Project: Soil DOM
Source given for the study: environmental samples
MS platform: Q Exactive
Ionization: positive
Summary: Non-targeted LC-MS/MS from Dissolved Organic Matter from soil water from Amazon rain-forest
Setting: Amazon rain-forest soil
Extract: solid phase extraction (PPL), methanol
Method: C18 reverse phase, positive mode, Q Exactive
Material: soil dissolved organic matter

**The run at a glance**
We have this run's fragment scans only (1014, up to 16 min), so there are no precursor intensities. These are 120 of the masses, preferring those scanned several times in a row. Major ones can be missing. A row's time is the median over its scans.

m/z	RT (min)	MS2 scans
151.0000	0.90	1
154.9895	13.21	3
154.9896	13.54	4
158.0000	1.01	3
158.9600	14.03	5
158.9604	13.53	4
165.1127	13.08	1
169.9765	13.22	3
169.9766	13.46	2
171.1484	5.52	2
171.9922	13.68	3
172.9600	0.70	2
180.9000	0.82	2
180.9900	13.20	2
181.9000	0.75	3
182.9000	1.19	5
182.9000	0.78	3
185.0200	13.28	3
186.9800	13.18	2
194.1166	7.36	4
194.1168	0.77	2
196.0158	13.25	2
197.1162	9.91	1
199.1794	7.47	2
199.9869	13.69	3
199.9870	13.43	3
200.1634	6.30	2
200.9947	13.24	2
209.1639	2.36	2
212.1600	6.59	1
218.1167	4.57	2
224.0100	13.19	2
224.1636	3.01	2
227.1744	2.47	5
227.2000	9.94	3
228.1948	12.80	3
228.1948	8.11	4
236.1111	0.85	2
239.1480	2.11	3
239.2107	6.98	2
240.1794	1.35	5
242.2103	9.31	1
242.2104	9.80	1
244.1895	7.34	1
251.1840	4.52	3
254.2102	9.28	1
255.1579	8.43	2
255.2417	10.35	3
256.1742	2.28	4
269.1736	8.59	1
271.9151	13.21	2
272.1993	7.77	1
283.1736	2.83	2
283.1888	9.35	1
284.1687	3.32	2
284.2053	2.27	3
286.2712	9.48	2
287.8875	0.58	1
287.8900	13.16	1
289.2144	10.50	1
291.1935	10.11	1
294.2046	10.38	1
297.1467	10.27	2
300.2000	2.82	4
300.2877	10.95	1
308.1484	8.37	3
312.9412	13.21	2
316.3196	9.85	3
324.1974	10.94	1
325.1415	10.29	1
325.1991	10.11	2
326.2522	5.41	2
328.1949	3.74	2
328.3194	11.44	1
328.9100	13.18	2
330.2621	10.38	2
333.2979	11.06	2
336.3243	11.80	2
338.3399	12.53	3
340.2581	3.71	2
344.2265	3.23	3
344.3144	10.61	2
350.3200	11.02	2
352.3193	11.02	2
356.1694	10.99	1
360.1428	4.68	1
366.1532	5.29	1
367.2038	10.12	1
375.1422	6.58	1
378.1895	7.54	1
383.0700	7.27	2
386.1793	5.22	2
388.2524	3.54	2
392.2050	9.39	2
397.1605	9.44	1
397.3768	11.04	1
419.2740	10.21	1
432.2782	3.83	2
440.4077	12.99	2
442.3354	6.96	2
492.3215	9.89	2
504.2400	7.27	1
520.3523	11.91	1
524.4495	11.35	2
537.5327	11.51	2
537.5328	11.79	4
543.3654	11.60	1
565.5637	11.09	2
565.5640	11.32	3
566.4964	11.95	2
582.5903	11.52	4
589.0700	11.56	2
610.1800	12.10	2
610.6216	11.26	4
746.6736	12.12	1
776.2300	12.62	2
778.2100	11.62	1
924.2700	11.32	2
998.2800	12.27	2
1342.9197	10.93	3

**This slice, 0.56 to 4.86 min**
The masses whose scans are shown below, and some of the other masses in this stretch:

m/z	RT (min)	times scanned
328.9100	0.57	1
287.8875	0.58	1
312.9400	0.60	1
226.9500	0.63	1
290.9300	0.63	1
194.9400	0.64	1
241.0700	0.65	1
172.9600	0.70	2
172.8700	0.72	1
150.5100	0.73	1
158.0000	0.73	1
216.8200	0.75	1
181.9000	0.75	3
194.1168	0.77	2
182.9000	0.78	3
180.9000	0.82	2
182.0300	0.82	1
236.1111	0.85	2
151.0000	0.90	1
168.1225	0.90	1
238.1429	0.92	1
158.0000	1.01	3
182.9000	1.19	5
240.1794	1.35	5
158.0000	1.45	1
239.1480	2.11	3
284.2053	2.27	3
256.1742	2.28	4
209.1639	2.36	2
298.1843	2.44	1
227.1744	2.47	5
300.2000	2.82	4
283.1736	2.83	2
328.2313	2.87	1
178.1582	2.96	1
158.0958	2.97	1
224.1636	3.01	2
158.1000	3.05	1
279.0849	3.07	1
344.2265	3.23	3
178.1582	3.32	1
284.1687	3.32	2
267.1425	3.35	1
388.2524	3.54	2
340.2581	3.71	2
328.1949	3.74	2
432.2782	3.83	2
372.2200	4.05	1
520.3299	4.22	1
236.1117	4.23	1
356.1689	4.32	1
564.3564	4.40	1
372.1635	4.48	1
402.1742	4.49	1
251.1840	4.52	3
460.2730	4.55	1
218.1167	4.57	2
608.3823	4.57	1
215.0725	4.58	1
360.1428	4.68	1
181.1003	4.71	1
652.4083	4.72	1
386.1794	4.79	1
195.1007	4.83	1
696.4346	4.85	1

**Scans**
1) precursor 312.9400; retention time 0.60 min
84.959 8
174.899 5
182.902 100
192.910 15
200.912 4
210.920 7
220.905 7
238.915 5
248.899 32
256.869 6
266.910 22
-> Likely inorganic or metal-containing ion. Confidence 0.65.

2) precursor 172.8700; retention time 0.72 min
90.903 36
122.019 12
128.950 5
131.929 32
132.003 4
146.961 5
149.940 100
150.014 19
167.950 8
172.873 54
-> Likely inorganic or metal-containing ion. Confidence 0.80.

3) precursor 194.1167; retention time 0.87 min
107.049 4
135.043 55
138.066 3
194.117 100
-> The ion is C11H16NO2+. Confidence 0.99.
Peak assignments:
  194.117 = C11H16NO2+ (precursor)
  135.043 = C8H7O2+ loss of C3H9N
  107.049 = C7H7O+ loss of C4H9NO

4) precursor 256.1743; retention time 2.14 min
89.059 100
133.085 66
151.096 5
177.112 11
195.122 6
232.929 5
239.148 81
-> Tentative: pentaethylene glycol (C10H22O6, [M+NH4]+), OCCOCCOCCOCCOCCO, or a close isomer.
Peak assignments:
  177.112 = C8H17O4+
  133.085 = C6H13O3+
  89.059 = C4H9O2+

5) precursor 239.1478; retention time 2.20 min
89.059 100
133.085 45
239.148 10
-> The ion is C10H23O6+. Confidence 1.00. Likely class: Organooxygen compounds. May be an in-source fragment.
Peak assignments:
  239.148 = C10H23O6+ (precursor)
  133.085 = C6H13O3+
  89.059 = C4H9O2+

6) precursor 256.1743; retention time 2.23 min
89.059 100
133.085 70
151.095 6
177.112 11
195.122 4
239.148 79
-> C10H22O6, seen as [M+NH4]+; assigned to pentaethylene glycol, OCCOCCOCCOCCOCCO. Confidence 0.91. Likely class: Organooxygen compounds.
Chance of each structure for C10H22O6 [M+NH4]+:
  91% pentaethylene glycol, OCCOCCOCCOCCOCCO
  9% something else
Peak assignments:
  239.148 = C10H23O6+ loss of NH3
  195.122 = C8H19O5+ (piece *OCCOCCOCCOCCO)
  177.112 = C8H17O4+ (piece *CCOCCOCCOCCO)
  151.095 = C6H15O4+ (piece *OCCOCCOCCO)
  133.085 = C6H13O3+ (piece *CCOCCOCCO)
  89.059 = C4H9O2+ (piece *CCOCCO)

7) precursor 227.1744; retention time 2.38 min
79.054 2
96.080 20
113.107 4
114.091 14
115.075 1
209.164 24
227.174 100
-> The ion is C12H23N2O2+. Confidence 0.99.
Peak assignments:
  227.174 = C12H23N2O2+ (precursor)
  209.164 = C12H21N2O+ loss of H2O
  115.075 = C6H11O2+
  114.091 = C6H12NO+
  113.107 = C6H13N2+
  96.080 = C6H10N+
  79.054 = C6H7+

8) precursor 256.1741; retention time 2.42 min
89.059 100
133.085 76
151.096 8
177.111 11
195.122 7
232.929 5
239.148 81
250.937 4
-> C10H22O6, seen as [M+NH4]+; assigned to pentaethylene glycol, OCCOCCOCCOCCOCCO. Confidence 0.91. Likely class: Organooxygen compounds.
Chance of each structure for C10H22O6 [M+NH4]+:
  91% pentaethylene glycol, OCCOCCOCCOCCOCCO
  9% something else
Peak assignments:
  239.148 = C10H23O6+ loss of NH3
  195.122 = C8H19O5+ (piece *OCCOCCOCCOCCO)
  177.111 = C8H17O4+ (piece *CCOCCOCCOCCO)
  151.096 = C6H15O4+ (piece *OCCOCCOCCO)
  133.085 = C6H13O3+ (piece *CCOCCOCCO)
  89.059 = C4H9O2+ (piece *CCOCCO)

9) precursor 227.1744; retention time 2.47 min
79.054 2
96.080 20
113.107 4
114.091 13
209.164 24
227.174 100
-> The ion is C12H23N2O2+. Confidence 0.99.
Peak assignments:
  227.174 = C12H23N2O2+ (precursor)
  209.164 = C12H21N2O+ loss of H2O
  114.091 = C6H12NO+
  113.107 = C6H13N2+
  96.080 = C6H10N+
  79.054 = C6H7+

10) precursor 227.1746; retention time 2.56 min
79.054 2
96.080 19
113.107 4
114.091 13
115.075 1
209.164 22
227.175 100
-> The ion is C12H23N2O2+. Confidence 0.99.
Peak assignments:
  227.175 = C12H23N2O2+ (precursor)
  209.164 = C12H21N2O+ loss of H2O
  115.075 = C6H11O2+
  114.091 = C6H12NO+
  113.107 = C6H13N2+
  96.080 = C6H10N+
  79.054 = C6H7+

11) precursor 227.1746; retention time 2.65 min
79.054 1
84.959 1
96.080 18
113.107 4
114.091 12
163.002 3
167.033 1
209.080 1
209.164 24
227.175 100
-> The ion is C12H23N2O2+. Confidence 1.00.
Peak assignments:
  227.175 = C12H23N2O2+ (precursor)
  209.164 = C12H21N2O+ loss of H2O
  114.091 = C6H12NO+
  113.107 = C6H13N2+
  96.080 = C6H10N+
  79.054 = C6H7+

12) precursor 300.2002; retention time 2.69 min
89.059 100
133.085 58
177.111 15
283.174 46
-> C12H26O7, seen as [M+NH4]+; assigned to Hexaethylene glycol, OCCOCCOCCOCCOCCOCCO. Confidence 0.95. Likely class: Organooxygen compounds.
Chance of each structure for C12H26O7 [M+NH4]+:
  95% Hexaethylene glycol, OCCOCCOCCOCCOCCOCCO
  5% something else
Peak assignments:
  283.174 = C12H27O7+ loss of NH3
  133.085 = C6H13O3+ (piece *CCOCCOCCO)
  89.059 = C4H9O2+ (piece *CCOCCO)

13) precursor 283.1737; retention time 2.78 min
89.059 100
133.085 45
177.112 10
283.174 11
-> Appears at about the same time as scan 12, and the two masses fit one molecule, C12H26O7, as [M+NH4]+ there and [M+H]+ here. C12H26O7, seen as [M+H]+. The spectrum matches Hexaethylene glycol, O(CCOCCOCCO)CCOCCOCCO (MSI level 2). Compound class: Organooxygen compounds.
Peak assignments:
  283.174 = C12H27O7+ (precursor)
  177.112 = C8H17O4+ (piece *CCOCCOCCOCCO)
  133.085 = C6H13O3+ (piece *CCOCCOCCO)
  89.059 = C4H9O2+ (piece *CCOCCO)

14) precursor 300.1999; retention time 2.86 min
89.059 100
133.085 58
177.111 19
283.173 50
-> C12H26O7, seen as [M+NH4]+; assigned to Hexaethylene glycol, OCCOCCOCCOCCOCCOCCO. Confidence 0.95. Likely class: Organooxygen compounds.
Chance of each structure for C12H26O7 [M+NH4]+:
  95% Hexaethylene glycol, OCCOCCOCCOCCOCCOCCO
  5% something else
Peak assignments:
  283.173 = C12H27O7+ loss of NH3
  133.085 = C6H13O3+ (piece *CCOCCOCCO)
  89.059 = C4H9O2+ (piece *CCOCCO)

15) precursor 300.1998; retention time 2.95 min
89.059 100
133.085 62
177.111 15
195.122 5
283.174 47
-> C12H26O7, seen as [M+NH4]+; assigned to Hexaethylene glycol, OCCOCCOCCOCCOCCOCCO. Confidence 0.95. Likely class: Organooxygen compounds.
Chance of each structure for C12H26O7 [M+NH4]+:
  95% Hexaethylene glycol, OCCOCCOCCOCCOCCOCCO
  5% something else
Peak assignments:
  283.174 = C12H27O7+ loss of NH3
  195.122 = C8H19O5+ (piece *OCCOCCOCCOCCO)
  133.085 = C6H13O3+ (piece *CCOCCOCCO)
  89.059 = C4H9O2+ (piece *CCOCCO)

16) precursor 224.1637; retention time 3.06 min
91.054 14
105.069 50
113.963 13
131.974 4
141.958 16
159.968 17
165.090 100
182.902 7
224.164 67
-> The ion is C13H22NO2+. Confidence 1.00.
Peak assignments:
  224.164 = C13H22NO2+ (precursor)
  165.090 = C10H13O2+ loss of C3H9N
  105.069 = C8H9+
  91.054 = C7H7+

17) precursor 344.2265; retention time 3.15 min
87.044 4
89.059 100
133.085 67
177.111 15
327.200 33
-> C14H30O8, seen as [M+NH4]+; assigned to heptaethylene glycol, OCCOCCOCCOCCOCCOCCOCCO. Confidence 0.96. Likely class: Organooxygen compounds.
Chance of each structure for C14H30O8 [M+NH4]+:
  96% heptaethylene glycol, OCCOCCOCCOCCOCCOCCOCCO
  4% something else
Peak assignments:
  327.200 = C14H31O8+ loss of NH3
  177.111 = C8H17O4+ (piece *CCOCCOCCOCCO)
  133.085 = C6H13O3+ (piece *CCOCCOCCO)
  89.059 = C4H9O2+ (piece *CCOCCO)
  87.044 = C4H7O2+

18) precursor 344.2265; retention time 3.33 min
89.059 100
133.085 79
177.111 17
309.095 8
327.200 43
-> C14H30O8, seen as [M+NH4]+; assigned to heptaethylene glycol, OCCOCCOCCOCCOCCOCCOCCO. Confidence 0.95. Likely class: Organooxygen compounds.
Chance of each structure for C14H30O8 [M+NH4]+:
  95% heptaethylene glycol, OCCOCCOCCOCCOCCOCCOCCO
  5% something else
Peak assignments:
  327.200 = C14H31O8+ loss of NH3
  177.111 = C8H17O4+ (piece *CCOCCOCCOCCO)
  133.085 = C6H13O3+ (piece *CCOCCOCCO)
  89.059 = C4H9O2+ (piece *CCOCCO)

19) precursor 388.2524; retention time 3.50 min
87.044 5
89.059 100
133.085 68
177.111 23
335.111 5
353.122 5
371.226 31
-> C16H34O9, seen as [M+NH4]+; assigned to Octaethylene glycol, OCCOCCOCCOCCOCCOCCOCCOCCO. Confidence 0.90. Likely class: Organooxygen compounds.
Chance of each structure for C16H34O9 [M+NH4]+:
  90% Octaethylene glycol, OCCOCCOCCOCCOCCOCCOCCOCCO
  10% something else
Peak assignments:
  371.226 = C16H35O9+ loss of NH3
  177.111 = C8H17O4+ (piece *CCOCCOCCOCCO)
  133.085 = C6H13O3+ (piece *CCOCCOCCO)
  89.059 = C4H9O2+ (piece *CCOCCO)
  87.044 = C4H7O2+

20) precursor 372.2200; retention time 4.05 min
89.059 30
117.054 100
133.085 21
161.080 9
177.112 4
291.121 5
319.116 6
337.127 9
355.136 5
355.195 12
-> [M+NH4]+ of C15H30O9, probably COC(=O)COCCOCCOCCOCCOCCOCCO. Confidence 0.71. Likely class: Carboxylic acids and derivatives.
Chance of each structure for C15H30O9 [M+NH4]+:
  71% COC(=O)COCCOCCOCCOCCOCCOCCO
  5% O=C(O)CCOCCOCCOCCOCCOCCOCCO
  24% something else
Peak assignments:
  355.195 = C15H31O9+ loss of NH3
  177.112 = C8H17O4+ (piece *CCOCCOCCOCCO)
  161.080 = C7H13O4+
  133.085 = C6H13O3+ (piece *CCOCCOCCO)
  117.054 = C5H9O3+
  89.059 = C4H9O2+ (piece *CCOCCO)

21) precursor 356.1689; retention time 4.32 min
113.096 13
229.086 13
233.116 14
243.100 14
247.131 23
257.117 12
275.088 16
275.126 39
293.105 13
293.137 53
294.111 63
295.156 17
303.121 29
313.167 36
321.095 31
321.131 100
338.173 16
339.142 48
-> The ion is C17H26NO7+. Confidence 0.92.
Peak assignments:
  339.142 = C17H23O7+ loss of NH3
  321.131 = C17H21O6+ loss of H2O + NH3
  303.121 = C17H19O5+ loss of 2 H2O + NH3
  293.137 = C16H21O5+ loss of CH5NO2
  275.126 = C16H19O4+
  257.117 = C16H17O3+
  243.100 = C15H15O3+
  233.116 = C14H17O3+
  229.086 = C14H13O3+
  113.096 = C7H13O+

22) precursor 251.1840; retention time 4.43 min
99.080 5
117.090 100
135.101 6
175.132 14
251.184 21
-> Likely formula C12H26O5 ([M+H]+, ion C12H27O5+). Confidence 0.98. Likely class: Organooxygen compounds.
Chance of each structure for C12H26O5 [M+H]+:
  29% CC(O)COCC(C)OC(C)COCC(C)O
  18% Tetrapropylene glycol, CC(O)COC(C)COC(C)COC(C)CO
  17% CC(O)COC(C)COCC(C)OCC(C)O
  9% 1-[2-[2-(2-hydroxypropoxy)propoxy]propoxy]propan-2-ol, CC(O)COCC(C)OCC(C)OCC(C)O
  9% 3-[3-[3-(3-hydroxypropoxy)propoxy]propoxy]propan-1-ol, OCCCOCCCOCCCOCCCO
  18% something else
Peak assignments:
  251.184 = C12H27O5+ (precursor)
  175.132 = C9H19O3+ loss of C3H8O2
  135.101 = C6H15O3+
  117.090 = C6H13O2+
  99.080 = C6H11O+

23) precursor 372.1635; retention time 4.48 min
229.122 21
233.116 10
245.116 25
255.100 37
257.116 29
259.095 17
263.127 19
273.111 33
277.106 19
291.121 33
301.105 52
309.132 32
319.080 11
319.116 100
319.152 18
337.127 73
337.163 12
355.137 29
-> Likely formula C17H22O8 ([M+NH4]+, ion C17H26NO8+). Confidence 0.95.
Peak assignments:
  355.137 = C17H23O8+ loss of NH3
  337.127 = C17H21O7+ loss of H2O + NH3
  319.116 = C17H19O6+ loss of 2 H2O + NH3
  309.132 = C16H21O6+ loss of CH5NO2
  301.105 = C17H17O5+
  291.121 = C16H19O5+
  277.106 = C15H17O5+
  273.111 = C16H17O4+
  263.127 = C15H19O4+
  259.095 = C15H15O4+
  257.116 = C16H17O3+
  255.100 = C16H15O3+
  245.116 = C15H17O3+
  233.116 = C14H17O3+
  229.122 = C15H17O2+

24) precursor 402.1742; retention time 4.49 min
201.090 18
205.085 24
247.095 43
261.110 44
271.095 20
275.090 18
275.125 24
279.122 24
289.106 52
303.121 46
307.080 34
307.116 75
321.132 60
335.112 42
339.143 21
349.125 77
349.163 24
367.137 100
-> Likely formula C18H24O9 ([M+NH4]+, ion C18H28NO9+). Confidence 0.95.
Peak assignments:
  367.137 = C18H23O8+ loss of H2O + NH3
  339.143 = C17H23O7+ loss of CH5NO2
  335.112 = C17H19O7+
  321.132 = C17H21O6+
  307.116 = C16H19O6+
  307.080 = C15H15O7+
  303.121 = C17H19O5+
  289.106 = C16H17O5+
  279.122 = C15H19O5+
  275.090 = C15H15O5+
  271.095 = C16H15O4+
  261.110 = C15H17O4+
  205.085 = C12H13O3+
  201.090 = C13H13O2+

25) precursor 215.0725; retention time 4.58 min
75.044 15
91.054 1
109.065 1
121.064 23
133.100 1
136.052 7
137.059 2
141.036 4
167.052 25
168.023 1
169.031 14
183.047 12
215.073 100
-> Likely formula C10H14O3S ([M+H]+, ion C10H15O3S+). Confidence 0.96.
Chance of each structure for C10H14O3S [M+H]+:
  14% COC(OC)c1ccc(S(C)=O)cc1 (in silico)
  86% something else
Peak assignments:
  215.073 = C10H15O3S+ (precursor)
  183.047 = C9H11O2S+ loss of CH4O
  169.031 = C8H9O2S+ loss of C2H6O
  167.052 = C9H11OS+ loss of CH4O2
  141.036 = C7H9OS+ loss of C3H6O2
  137.059 = C8H9O2+ loss of C2H6OS
  136.052 = C8H8O2+•
  133.100 = C10H13+ loss of H2O3S
  121.064 = C8H9O+ loss of C2H6O2S
  109.065 = C7H9O+
  91.054 = C7H7+
  75.044 = C3H7O2+

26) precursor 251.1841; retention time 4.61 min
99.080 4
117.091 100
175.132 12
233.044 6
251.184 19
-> Likely formula C12H26O5 ([M+H]+, ion C12H27O5+). Confidence 0.97. Likely class: Organooxygen compounds.
Chance of each structure for C12H26O5 [M+H]+:
  29% CC(O)COCC(C)OC(C)COCC(C)O
  18% Tetrapropylene glycol, CC(O)COC(C)COC(C)COC(C)CO
  17% CC(O)COC(C)COCC(C)OCC(C)O
  9% 1-[2-[2-(2-hydroxypropoxy)propoxy]propoxy]propan-2-ol, CC(O)COCC(C)OCC(C)OCC(C)O
  9% 3-[3-[3-(3-hydroxypropoxy)propoxy]propoxy]propan-1-ol, OCCCOCCCOCCCOCCCO
  18% something else
Peak assignments:
  251.184 = C12H27O5+ (precursor)
  175.132 = C9H19O3+ loss of C3H8O2
  117.091 = C6H13O2+
  99.080 = C6H11O+

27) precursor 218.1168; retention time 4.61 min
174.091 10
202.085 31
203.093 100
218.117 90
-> The ion is C13H16NO2+. Confidence 1.00.
Chance of each structure:
  9% 6,7-dimethoxy-1,2-dimethylisoquinolin-2-ium, COc1cc2cc[n+](C)c(C)c2cc1OC as [M]+
  7% 6,7-dimethoxy-1,3-dimethylisoquinoline, COc1cc2cc(C)nc(C)c2cc1OC as [M+H]+
  84% something else
Peak assignments:
  218.117 = C13H16NO2+ (precursor)
  203.093 = C12H13NO2+•
  202.085 = C12H12NO2+ loss of CH4
  174.091 = C11H12NO+ loss of C2H4O

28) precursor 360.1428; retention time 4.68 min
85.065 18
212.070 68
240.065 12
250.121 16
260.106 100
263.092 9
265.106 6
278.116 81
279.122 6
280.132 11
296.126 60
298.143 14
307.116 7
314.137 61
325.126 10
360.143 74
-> Likely formula C19H21NO6 ([M+H]+, ion C19H22NO6+). Confidence 0.90.
Peak assignments:
  360.143 = C19H22NO6+ (precursor)
  314.137 = C18H20NO4+ loss of CH2O2
  307.116 = C16H19O6+ loss of C3H3N
  298.143 = C18H20NO3+ loss of CH2O3
  296.126 = C18H18NO3+ loss of CH2O2 + H2O
  280.132 = C18H18NO2+ loss of CH4O4
  278.116 = C18H16NO2+
  265.106 = C14H17O5+ loss of C5H5NO
  260.106 = C18H14NO+
  250.121 = C17H16NO+
  240.065 = C14H10NO3+
  212.070 = C13H10NO2+
  85.065 = C5H9O+

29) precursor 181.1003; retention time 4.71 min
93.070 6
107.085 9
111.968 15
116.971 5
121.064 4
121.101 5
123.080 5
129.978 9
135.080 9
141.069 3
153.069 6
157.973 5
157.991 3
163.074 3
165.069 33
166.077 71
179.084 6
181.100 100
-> The ion is C14H13+. Confidence 1.00.
Peak assignments:
  181.100 = C14H13+ (precursor)
  166.077 = C13H10+•
  165.069 = C13H9+ loss of CH4
  153.069 = C12H9+ loss of C2H4
  141.069 = C11H9+ loss of C3H4
  93.070 = C7H9+ loss of C7H4

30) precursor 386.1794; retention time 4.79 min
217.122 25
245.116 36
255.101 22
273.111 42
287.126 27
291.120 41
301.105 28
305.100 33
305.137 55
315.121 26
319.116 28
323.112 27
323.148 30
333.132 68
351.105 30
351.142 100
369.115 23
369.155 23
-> Likely formula C18H24O8 ([M+NH4]+, ion C18H28NO8+). Confidence 0.96.
Peak assignments:
  351.142 = C18H23O7+ loss of H2O + NH3
  333.132 = C18H21O6+ loss of 2 H2O + NH3
  323.148 = C17H23O6+ loss of CH5NO2
  323.112 = C16H19O7+
  319.116 = C17H19O6+
  315.121 = C18H19O5+
  305.137 = C17H21O5+
  305.100 = C16H17O6+
  301.105 = C17H17O5+
  287.126 = C17H19O4+
  273.111 = C16H17O4+
  255.101 = C16H15O3+
  245.116 = C15H17O3+
  217.122 = C14H17O2+

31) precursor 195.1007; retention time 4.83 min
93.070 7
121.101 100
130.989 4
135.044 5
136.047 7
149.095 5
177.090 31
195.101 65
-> The ion is C11H15O3+. Confidence 1.00.
Peak assignments:
  195.101 = C11H15O3+ (precursor)
  177.090 = C11H13O2+ loss of H2O
  149.095 = C10H13O+ loss of CH2O2
  135.044 = C8H7O2+ loss of C3H8O
  121.101 = C9H13+ loss of C2H2O3
  93.070 = C7H9+

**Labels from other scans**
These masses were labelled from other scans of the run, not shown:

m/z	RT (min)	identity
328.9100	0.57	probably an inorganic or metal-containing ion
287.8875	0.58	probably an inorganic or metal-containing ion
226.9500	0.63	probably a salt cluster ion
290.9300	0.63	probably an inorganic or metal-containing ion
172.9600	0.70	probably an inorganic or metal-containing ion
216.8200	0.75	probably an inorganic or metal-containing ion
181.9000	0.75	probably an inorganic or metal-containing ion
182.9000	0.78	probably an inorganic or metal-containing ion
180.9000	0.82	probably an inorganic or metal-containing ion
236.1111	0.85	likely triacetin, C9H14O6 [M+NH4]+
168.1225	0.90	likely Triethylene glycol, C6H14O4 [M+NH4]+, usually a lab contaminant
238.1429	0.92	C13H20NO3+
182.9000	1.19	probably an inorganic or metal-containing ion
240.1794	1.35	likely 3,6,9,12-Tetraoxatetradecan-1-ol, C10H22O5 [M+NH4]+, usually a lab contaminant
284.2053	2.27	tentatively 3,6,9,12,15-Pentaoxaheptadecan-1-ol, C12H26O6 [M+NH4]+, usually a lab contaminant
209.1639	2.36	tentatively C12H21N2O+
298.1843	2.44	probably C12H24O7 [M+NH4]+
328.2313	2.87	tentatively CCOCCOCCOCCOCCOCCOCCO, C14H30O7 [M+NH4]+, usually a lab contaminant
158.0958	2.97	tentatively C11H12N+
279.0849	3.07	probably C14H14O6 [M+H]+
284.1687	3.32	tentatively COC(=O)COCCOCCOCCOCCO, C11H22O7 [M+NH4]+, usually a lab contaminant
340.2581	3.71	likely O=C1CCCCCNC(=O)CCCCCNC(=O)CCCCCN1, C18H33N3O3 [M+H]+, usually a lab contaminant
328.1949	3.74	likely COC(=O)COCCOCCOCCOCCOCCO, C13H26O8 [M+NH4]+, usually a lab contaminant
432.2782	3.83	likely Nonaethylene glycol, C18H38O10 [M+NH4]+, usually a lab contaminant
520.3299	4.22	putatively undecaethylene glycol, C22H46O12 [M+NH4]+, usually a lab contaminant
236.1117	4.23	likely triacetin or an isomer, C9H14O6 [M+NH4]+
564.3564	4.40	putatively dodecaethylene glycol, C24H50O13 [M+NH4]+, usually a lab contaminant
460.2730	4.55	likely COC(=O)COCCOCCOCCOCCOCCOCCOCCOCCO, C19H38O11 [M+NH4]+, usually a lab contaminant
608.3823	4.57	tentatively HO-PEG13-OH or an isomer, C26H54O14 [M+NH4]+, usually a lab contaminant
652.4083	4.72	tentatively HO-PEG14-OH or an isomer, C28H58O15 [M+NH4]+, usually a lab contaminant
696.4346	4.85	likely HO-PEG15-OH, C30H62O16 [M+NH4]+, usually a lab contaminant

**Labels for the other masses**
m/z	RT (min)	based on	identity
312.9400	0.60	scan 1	probably an inorganic or metal-containing ion
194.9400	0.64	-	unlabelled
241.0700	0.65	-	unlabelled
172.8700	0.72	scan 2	probably an inorganic or metal-containing ion
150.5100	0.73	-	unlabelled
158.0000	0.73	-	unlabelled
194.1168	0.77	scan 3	C11H16NO2+
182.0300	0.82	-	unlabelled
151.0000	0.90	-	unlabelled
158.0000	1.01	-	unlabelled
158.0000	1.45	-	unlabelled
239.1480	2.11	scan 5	C10H23O6+
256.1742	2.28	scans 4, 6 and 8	pentaethylene glycol, C10H22O6 [M+NH4]+, usually a lab contaminant
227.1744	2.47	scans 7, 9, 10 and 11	C12H23N2O2+
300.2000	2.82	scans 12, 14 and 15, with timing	probably [M+NH4]+ of the molecule that gives 283.1736 (putatively Hexaethylene glycol), usually a lab contaminant
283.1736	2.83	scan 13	putatively Hexaethylene glycol, C12H26O7 [M+H]+, usually a lab contaminant
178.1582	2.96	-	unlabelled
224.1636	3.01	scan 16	C13H22NO2+
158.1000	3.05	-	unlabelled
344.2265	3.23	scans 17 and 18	heptaethylene glycol, C14H30O8 [M+NH4]+, usually a lab contaminant
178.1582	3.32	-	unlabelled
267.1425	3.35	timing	probably [M+H]+ of the molecule that gives 284.1687 (tentatively COC(=O)COCCOCCOCCOCCO), usually a lab contaminant
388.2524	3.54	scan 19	Octaethylene glycol, C16H34O9 [M+NH4]+, usually a lab contaminant
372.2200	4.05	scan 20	likely COC(=O)COCCOCCOCCOCCOCCOCCO, C15H30O9 [M+NH4]+, usually a lab contaminant
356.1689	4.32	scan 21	C17H26NO7+
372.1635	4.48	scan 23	probably C17H22O8 [M+NH4]+
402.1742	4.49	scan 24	probably C18H24O9 [M+NH4]+
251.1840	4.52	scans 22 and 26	probably C12H26O5 [M+H]+
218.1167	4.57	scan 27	C13H16NO2+
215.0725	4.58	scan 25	probably C10H14O3S [M+H]+
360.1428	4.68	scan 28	probably C19H21NO6 [M+H]+
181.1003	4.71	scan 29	C14H13+
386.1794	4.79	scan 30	probably C18H24O8 [M+NH4]+
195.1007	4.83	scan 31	C11H15O3+

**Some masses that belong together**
- At 2.83 min, 2 masses probably come from one molecule, putatively Hexaethylene glycol (C12H26O7), usually a lab contaminant: 283.1736 [M+H]+ and 300.2000 [M+NH4]+.
- At 3.32 min, 2 masses probably come from one molecule, tentatively COC(=O)COCCOCCOCCOCCO (C11H22O7), usually a lab contaminant: 284.1687 [M+NH4]+ and 267.1425 [M+H]+.